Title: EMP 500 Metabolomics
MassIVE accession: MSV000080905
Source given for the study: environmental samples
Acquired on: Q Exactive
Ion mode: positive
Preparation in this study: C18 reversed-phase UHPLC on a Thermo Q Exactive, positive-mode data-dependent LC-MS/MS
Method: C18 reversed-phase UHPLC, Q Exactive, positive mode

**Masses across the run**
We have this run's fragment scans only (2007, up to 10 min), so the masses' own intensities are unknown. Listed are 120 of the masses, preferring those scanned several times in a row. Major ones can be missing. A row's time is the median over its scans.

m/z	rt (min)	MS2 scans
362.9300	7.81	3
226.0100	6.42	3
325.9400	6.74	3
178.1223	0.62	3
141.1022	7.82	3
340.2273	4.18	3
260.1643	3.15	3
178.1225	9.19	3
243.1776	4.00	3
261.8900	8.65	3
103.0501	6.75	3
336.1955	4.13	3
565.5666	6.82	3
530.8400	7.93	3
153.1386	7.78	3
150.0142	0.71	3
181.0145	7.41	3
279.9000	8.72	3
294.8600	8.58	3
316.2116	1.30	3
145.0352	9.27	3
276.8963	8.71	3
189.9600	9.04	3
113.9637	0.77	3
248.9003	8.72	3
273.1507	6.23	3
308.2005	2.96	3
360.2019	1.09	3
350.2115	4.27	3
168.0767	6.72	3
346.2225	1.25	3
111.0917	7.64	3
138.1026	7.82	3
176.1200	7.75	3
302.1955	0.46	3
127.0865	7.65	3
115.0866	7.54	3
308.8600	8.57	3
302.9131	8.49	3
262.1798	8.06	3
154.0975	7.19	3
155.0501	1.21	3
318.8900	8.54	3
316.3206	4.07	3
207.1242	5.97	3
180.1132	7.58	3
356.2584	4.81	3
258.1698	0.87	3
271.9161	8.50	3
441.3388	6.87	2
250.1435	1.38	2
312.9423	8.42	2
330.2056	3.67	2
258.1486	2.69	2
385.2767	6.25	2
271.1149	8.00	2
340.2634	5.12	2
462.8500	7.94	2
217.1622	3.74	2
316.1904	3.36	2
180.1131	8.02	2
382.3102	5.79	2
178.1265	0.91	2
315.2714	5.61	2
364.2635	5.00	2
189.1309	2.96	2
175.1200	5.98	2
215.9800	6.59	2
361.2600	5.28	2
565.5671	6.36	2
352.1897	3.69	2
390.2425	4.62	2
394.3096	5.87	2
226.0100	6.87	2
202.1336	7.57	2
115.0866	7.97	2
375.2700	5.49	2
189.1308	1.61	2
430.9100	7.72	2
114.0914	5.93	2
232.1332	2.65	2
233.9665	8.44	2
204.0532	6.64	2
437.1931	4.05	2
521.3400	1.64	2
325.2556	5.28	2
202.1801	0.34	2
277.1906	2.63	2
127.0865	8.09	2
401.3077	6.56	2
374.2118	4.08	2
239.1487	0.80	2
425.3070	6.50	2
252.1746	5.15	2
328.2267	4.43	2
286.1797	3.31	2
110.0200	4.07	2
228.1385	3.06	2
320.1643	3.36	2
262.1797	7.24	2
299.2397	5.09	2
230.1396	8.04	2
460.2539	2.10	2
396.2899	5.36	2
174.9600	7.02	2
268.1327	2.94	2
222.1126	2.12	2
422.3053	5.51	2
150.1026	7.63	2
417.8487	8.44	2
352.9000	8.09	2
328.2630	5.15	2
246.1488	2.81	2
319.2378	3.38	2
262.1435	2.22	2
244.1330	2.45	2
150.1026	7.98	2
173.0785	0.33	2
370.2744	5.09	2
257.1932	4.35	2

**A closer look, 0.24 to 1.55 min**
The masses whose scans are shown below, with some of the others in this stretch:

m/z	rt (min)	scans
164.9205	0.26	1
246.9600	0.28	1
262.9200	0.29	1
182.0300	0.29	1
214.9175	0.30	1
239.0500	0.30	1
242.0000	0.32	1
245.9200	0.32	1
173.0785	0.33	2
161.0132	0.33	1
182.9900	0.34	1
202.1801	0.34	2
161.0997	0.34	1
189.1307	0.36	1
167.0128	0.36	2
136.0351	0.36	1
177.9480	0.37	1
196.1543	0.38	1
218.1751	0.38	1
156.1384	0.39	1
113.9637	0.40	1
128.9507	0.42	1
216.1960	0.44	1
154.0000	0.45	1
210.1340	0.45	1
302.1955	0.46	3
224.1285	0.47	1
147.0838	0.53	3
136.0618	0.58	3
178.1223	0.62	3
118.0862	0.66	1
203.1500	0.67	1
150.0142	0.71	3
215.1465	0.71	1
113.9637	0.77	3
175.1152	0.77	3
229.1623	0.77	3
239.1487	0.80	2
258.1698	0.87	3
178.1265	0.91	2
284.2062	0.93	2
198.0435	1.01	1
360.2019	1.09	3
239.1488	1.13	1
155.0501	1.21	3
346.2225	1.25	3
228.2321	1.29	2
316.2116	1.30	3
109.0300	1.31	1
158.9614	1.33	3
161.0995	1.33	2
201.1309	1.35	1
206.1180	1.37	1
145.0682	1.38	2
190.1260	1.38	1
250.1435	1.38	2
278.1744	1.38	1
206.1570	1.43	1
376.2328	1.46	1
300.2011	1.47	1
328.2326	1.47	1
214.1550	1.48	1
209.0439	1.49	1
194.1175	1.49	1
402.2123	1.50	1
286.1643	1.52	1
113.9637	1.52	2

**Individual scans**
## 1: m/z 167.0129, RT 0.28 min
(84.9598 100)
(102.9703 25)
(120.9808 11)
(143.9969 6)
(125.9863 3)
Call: Reads as inorganic or metal-containing ion. (p = 0.80)

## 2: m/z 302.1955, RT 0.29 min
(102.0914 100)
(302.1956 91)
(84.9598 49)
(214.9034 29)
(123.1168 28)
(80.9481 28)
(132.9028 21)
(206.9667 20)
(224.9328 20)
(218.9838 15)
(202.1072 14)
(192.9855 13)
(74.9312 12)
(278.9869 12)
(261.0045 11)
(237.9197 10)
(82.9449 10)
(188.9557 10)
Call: Tentative composition C15H28NO5+. Some main peaks are unassigned, so the spectrum may be mixed.

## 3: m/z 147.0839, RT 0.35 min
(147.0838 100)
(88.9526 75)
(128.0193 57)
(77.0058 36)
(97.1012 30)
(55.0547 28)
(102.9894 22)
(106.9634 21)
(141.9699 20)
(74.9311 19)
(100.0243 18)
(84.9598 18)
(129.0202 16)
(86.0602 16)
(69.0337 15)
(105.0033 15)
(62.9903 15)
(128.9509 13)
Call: Ion C7H15OS+, likely [M+H]+ of C7H14OS; structure open. Some main peaks are unassigned, so the spectrum may be mixed.

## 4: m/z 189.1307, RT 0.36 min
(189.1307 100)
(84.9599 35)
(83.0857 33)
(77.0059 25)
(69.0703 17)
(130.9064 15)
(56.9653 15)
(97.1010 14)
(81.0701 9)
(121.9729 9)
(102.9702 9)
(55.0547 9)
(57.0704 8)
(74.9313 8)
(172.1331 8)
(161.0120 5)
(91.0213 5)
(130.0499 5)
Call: Tentative composition C10H21OS+. (p = 0.82).
Fragment ions: 55.0547: C4H7+; 57.0704: C4H9+; 69.0703: C5H9+; 77.0059: C2H5OS+; 81.0701: C6H9+; 83.0857: C6H11+; 91.0213: C3H7OS+ loss of C7H14; 97.1010: C7H13+ loss of C3H8OS; 189.1307: C10H21OS+ precursor

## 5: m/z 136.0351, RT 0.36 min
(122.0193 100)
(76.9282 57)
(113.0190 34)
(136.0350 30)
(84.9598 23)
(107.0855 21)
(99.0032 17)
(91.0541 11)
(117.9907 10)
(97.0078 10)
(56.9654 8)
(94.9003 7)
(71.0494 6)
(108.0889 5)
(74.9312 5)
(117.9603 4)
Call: By mass alone: 91.0541 C7H7+. No formula scored well. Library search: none.

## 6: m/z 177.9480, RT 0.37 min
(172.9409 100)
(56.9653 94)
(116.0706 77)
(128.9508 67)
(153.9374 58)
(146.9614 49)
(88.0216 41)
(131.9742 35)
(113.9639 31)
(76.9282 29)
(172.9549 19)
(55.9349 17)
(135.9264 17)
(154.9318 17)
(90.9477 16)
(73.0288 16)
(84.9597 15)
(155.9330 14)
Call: Reads as inorganic or metal-containing ion. (p = 0.80)

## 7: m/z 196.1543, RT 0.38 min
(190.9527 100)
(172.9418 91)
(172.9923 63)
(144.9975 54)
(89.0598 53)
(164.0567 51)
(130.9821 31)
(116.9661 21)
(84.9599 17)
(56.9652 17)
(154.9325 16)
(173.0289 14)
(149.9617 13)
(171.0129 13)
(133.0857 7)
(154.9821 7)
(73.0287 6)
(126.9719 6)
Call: Tentative composition C8H22NO4+. Some main peaks are unassigned, so the spectrum may be mixed.

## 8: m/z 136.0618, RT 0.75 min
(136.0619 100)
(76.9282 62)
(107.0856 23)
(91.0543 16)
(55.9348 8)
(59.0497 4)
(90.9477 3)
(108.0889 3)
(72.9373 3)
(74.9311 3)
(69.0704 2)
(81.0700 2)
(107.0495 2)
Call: Tentative composition C5H6N5+. This scan alone may not settle the call.

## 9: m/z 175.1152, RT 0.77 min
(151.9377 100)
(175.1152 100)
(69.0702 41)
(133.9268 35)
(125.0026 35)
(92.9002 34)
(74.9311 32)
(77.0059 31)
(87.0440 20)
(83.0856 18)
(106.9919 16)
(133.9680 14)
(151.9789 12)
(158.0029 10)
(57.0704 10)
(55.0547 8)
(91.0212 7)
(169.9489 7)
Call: Tentative composition C9H19OS+. Some main peaks are unassigned, so the spectrum may be mixed.

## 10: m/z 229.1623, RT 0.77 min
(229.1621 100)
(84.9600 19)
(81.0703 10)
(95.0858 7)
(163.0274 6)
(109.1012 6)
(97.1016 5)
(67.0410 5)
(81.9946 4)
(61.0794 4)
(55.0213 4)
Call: Tentative composition C13H25OS+. This scan alone may not settle the call.

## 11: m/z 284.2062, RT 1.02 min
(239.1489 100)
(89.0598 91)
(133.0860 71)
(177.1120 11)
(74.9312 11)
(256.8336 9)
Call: Ion C12H30NO6+, likely [M+NH4]+ of C12H26O6; structure open. (p = 0.91).
Fragment ions: 89.0598: C4H9O2+; 133.0860: C6H13O3+; 239.1489: C10H23O6+ loss of C2H7N
Possible structures for C12H26O6 [M+NH4]+ (probability): 3,6,9,12,15-Pentaoxaheptadecan-1-ol, CCOCCOCCOCCOCCOCCO: 54%; not listed: 46%

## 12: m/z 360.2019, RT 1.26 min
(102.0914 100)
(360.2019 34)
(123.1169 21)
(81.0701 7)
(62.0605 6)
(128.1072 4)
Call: The ion is C17H30NO7+. (p = 0.97).
Fragment ions: 62.0605: C2H8NO+; 81.0701: C6H9+; 102.0914: C5H12NO+; 123.1169: C9H15+; 128.1072: C7H14NO+; 360.2019: C17H30NO7+ precursor

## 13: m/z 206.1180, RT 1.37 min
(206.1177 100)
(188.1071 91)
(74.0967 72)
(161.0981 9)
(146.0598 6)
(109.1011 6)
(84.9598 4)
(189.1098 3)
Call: Tentative composition C12H16NO2+. (p = 0.89).
Fragment ions: 74.0967: C4H12N+; 109.1011: C8H13+ loss of C4H3NO2; 146.0598: C9H8NO+ loss of C3H8O; 188.1071: C12H14NO+ loss of H2O; 206.1177: C12H16NO2+ precursor

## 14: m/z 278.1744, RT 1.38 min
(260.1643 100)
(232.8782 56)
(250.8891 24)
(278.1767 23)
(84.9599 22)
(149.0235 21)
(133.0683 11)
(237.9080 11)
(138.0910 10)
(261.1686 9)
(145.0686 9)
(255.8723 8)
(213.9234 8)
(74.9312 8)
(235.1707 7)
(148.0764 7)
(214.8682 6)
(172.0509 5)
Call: Tentative composition C16H24NO3+.

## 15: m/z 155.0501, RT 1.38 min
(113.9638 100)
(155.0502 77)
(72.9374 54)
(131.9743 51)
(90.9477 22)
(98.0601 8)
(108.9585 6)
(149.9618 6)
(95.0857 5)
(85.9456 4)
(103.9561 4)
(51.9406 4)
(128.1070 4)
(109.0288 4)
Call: The ion is C6H12NaOS+. This ion alone may not settle the call. Some main peaks are unassigned, so the spectrum may be mixed.

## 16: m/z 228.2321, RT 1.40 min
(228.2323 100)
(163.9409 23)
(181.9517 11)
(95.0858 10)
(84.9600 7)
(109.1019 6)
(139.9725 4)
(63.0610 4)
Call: Tentative composition C14H30NO+. This scan alone may not settle the call.

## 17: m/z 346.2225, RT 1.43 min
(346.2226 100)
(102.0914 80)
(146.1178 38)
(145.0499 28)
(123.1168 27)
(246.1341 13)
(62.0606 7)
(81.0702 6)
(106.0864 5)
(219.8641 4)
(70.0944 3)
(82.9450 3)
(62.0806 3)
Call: Ion C17H32NO6+, likely [M+H]+ of C17H31NO6; structure open. (p = 0.94).
Fragment ions: 62.0606: C2H8NO+; 81.0702: C6H9+; 102.0914: C5H12NO+; 106.0864: C4H12NO2+; 123.1168: C9H15+; 145.0499: C6H9O4+; 146.1178: C7H16NO2+; 246.1341: C11H20NO5+; 346.2226: C17H32NO6+ precursor
Possible structures for C17H31NO6 [M+H]+ (probability): CC1(C)CC(O)CC(C)(C)N1CCOCCOC(=O)CCC(=O)O (in silico): 15%; not listed: 85%

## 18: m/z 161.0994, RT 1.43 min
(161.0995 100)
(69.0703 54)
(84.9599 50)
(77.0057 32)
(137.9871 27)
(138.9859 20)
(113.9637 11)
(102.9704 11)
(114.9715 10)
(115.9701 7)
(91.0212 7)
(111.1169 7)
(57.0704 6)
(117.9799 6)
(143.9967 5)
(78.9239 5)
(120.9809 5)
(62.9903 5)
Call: Ion C8H17OS+, likely [M+H]+ of C8H16OS; structure open.

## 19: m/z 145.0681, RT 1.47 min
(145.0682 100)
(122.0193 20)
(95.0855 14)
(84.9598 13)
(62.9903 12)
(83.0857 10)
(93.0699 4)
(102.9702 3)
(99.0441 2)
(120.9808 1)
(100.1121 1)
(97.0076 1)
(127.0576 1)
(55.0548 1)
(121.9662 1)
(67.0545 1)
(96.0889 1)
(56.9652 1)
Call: Tentative composition C7H13OS+. (p = 0.55).
Fragment ions: 55.0548: C4H7+ loss of C3H6OS; 62.9903: CH3OS+ loss of C6H10; 83.0857: C6H11+ loss of CH2OS; 93.0699: C7H9+; 95.0855: C7H11+ loss of H2OS; 127.0576: C7H11S+ loss of H2O; 145.0682: C7H13OS+ precursor
Possible structures for C7H12OS [M+H]+ (probability): sulfinylmethylcyclohexane, O=S=CC1CCCCC1: 13%; 4,5-dimethyl-3,6-dihydro-2H-thiopyran 1-oxide, CC1=C(C)CS(=O)CC1: 4%; 4-ethyl-3,6-dihydro-2H-thiopyran 1-oxide, CCC1=CCS(=O)CC1: 3%; not listed: 80%

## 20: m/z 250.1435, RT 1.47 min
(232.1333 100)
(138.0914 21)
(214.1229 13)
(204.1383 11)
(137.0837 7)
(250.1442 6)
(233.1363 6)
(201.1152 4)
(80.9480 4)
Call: The ion is C14H20NO3+. (p = 0.99).
Fragment ions: 138.0914: C8H12NO+; 204.1383: C13H18NO+ loss of CH2O2; 214.1229: C14H16NO+ loss of 2 H2O; 232.1333: C14H18NO2+ loss of H2O; 250.1442: C14H20NO3+ precursor

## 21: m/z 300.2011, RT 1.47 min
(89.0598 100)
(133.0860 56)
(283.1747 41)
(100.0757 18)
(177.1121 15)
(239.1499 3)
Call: Hexaethylene glycol, OCCOCCOCCOCCOCCOCCO; C12H26O7, [M+NH4]+. No standard was run. (p = 0.94). Class: Organooxygen compounds.
Fragment ions: 89.0598: C4H9O2+ from *CCOCCO; 133.0860: C6H13O3+ from *CCOCCOCCO; 283.1747: C12H27O7+ loss of NH3
Possible structures for C12H26O7 [M+NH4]+ (probability): Hexaethylene glycol, OCCOCCOCCOCCOCCOCCO: 94%; not listed: 6%

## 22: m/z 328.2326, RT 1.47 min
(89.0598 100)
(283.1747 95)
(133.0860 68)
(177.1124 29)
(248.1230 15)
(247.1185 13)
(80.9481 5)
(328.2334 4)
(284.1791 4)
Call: [M+NH4]+ of C14H30O7; best candidate, uncertain: CCOCCOCCOCCOCCOCCOCCO. (p = 0.62). Class: Organooxygen compounds.
Fragment ions: 89.0598: C4H9O2+; 133.0860: C6H13O3+; 177.1124: C8H17O4+; 283.1747: C12H27O7+ loss of C2H7N; 328.2334: C14H34NO7+ precursor
Possible structures for C14H30O7 [M+NH4]+ (probability): CCOCCOCCOCCOCCOCCOCCO: 62%; not listed: 38%

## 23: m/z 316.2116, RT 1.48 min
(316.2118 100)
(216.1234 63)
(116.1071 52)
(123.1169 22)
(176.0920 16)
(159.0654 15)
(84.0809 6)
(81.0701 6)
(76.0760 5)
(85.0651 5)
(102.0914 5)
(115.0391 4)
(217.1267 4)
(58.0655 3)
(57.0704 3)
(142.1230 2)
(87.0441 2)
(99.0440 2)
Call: [M+H]+ of C16H29NO5; best candidate, uncertain: COC(=O)CCC(=O)OCCN1C(C)(C)CC(O)CC1(C)C. (p = 0.66).
Fragment ions: 57.0704: C4H9+; 58.0655: C3H8N+; 76.0760: C3H10NO+; 81.0701: C6H9+; 84.0809: C5H10N+; 85.0651: C5H9O+; 102.0914: C5H12NO+; 115.0391: C5H7O3+; 116.1071: C6H14NO+; 123.1169: C9H15+; 159.0654: C7H11O4+; 176.0920: C7H14NO4+; 216.1234: C10H18NO4+; 316.2118: C16H30NO5+ precursor
Possible structures for C16H29NO5 [M+H]+ (probability): COC(=O)CCC(=O)OCCN1C(C)(C)CC(O)CC1(C)C: 66%; C=C(CC(=O)OC)OOCCN1C(C)(C)CC(O)CC1(C)C: 7%; COC(=O)CCC(=O)OCCN1C(C)(C)CCC(O)C1(C)C: 3%; not listed: 24%

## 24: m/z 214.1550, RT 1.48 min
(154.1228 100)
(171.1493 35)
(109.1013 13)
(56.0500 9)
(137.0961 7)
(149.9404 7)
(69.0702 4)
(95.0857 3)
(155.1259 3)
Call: The ion is C10H20N3O2+. (p = 0.97).
Fragment ions: 56.0500: C3H6N+; 109.1013: C8H13+; 137.0961: C9H13O+ loss of CH7N3O; 154.1228: C9H16NO+ loss of CH4N2O; 171.1493: C9H19N2O+ loss of HNCO

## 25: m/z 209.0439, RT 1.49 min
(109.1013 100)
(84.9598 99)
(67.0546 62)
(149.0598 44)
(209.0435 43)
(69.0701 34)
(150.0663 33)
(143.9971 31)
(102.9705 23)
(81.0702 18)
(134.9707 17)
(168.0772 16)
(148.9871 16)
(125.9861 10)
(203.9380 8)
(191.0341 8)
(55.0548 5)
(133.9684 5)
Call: By mass alone: 81.0702 C6H9+, 69.0701 C5H9+, 67.0546 C5H7+, 55.0548 C4H7+. No formula scored well. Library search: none.

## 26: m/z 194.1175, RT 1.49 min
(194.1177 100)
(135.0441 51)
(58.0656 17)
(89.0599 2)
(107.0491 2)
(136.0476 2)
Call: Ion C11H16NO2+, likely [M]+ of C11H16NO2; structure open. (p = 0.88).
Fragment ions: 58.0656: C3H8N+; 107.0491: C7H7O+ loss of C4H9NO; 135.0441: C8H7O2+ loss of C3H9N; 194.1177: C11H16NO2+ precursor
Possible structures for C11H16NO2 [M]+ (probability): (4-carboxyphenyl)methyl-trimethylazanium, C[N+](C)(C)Cc1ccc(C(=O)O)cc1: 57%; (3-carboxyphenyl)methyl-trimethylazanium, C[N+](C)(C)Cc1cccc(C(=O)O)c1: 6%; not listed: 37%

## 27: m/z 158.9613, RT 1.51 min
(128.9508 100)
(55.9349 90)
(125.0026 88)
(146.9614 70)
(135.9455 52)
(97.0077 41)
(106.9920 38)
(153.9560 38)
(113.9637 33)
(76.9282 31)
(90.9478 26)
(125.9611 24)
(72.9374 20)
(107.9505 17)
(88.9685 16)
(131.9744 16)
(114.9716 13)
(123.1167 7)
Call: Reads as salt cluster ion. (p = 0.80)

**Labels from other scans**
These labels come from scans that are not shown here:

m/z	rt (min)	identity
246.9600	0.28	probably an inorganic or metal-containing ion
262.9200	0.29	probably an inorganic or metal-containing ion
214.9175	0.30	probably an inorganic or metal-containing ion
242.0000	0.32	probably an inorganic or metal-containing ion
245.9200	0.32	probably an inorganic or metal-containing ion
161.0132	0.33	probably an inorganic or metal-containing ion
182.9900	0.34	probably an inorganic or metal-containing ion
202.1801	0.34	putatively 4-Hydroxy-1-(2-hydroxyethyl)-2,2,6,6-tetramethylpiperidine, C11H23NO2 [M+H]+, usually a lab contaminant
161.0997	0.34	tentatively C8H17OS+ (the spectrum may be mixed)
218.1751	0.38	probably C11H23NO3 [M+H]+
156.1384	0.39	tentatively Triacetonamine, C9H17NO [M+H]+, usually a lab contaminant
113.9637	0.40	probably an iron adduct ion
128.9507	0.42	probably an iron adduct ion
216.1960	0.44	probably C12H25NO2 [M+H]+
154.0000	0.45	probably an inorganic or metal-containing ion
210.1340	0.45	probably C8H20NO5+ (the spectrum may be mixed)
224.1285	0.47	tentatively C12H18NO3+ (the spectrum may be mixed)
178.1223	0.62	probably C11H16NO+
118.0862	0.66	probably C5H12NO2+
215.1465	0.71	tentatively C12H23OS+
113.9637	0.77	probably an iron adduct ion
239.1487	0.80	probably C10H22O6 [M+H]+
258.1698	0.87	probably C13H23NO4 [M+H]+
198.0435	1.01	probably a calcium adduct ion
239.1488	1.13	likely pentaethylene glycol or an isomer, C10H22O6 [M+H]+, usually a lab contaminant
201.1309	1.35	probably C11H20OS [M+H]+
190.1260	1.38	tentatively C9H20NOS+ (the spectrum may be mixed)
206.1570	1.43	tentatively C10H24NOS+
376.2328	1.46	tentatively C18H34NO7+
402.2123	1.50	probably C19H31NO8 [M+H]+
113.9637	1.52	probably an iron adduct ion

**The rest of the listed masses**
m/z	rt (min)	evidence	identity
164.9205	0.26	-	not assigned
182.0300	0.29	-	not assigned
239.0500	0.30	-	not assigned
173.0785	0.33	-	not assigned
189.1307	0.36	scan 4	tentatively C10H21OS+
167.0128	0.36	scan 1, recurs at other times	probably an inorganic or metal-containing ion (perhaps background, or a peak's tail)
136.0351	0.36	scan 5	not assigned
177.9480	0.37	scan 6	probably an inorganic or metal-containing ion
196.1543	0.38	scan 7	tentatively C8H22NO4+ (the spectrum may be mixed)
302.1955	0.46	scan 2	tentatively C15H28NO5+ (the spectrum may be mixed)
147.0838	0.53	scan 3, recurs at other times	probably C7H14OS [M+H]+ (the spectrum may be mixed) (perhaps background, or a peak's tail)
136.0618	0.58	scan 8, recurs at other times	tentatively C5H6N5+ (perhaps background, or a peak's tail)
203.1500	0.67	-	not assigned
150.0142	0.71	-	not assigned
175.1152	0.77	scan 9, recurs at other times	tentatively C9H19OS+ (the spectrum may be mixed) (perhaps background, or a peak's tail)
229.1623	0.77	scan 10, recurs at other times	tentatively C13H25OS+ (perhaps background, or a peak's tail)
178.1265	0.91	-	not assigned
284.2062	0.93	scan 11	probably C12H26O6 [M+NH4]+
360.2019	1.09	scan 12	C17H30NO7+
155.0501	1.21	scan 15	probably C6H12NaOS+ (the spectrum may be mixed)
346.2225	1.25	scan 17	probably C17H31NO6 [M+H]+
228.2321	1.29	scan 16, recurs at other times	tentatively C14H30NO+ (perhaps background, or a peak's tail)
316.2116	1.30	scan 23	tentatively COC(=O)CCC(=O)OCCN1C(C)(C)CC(O)CC1(C)C, C16H29NO5 [M+H]+, usually a lab contaminant
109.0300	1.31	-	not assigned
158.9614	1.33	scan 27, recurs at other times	probably a salt cluster ion (perhaps background, or a peak's tail)
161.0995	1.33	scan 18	probably C8H16OS [M+H]+
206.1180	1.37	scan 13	tentatively C12H16NO2+
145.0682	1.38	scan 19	tentatively C7H13OS+
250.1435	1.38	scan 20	C14H20NO3+
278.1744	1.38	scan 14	tentatively C16H24NO3+
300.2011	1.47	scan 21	Hexaethylene glycol, C12H26O7 [M+NH4]+, usually a lab contaminant
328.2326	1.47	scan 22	tentatively CCOCCOCCOCCOCCOCCOCCO, C14H30O7 [M+NH4]+, usually a lab contaminant
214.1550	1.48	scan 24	C10H20N3O2+
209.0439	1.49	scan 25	not assigned
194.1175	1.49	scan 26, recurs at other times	probably C11H16NO2 [M]+ (perhaps background, or a peak's tail)
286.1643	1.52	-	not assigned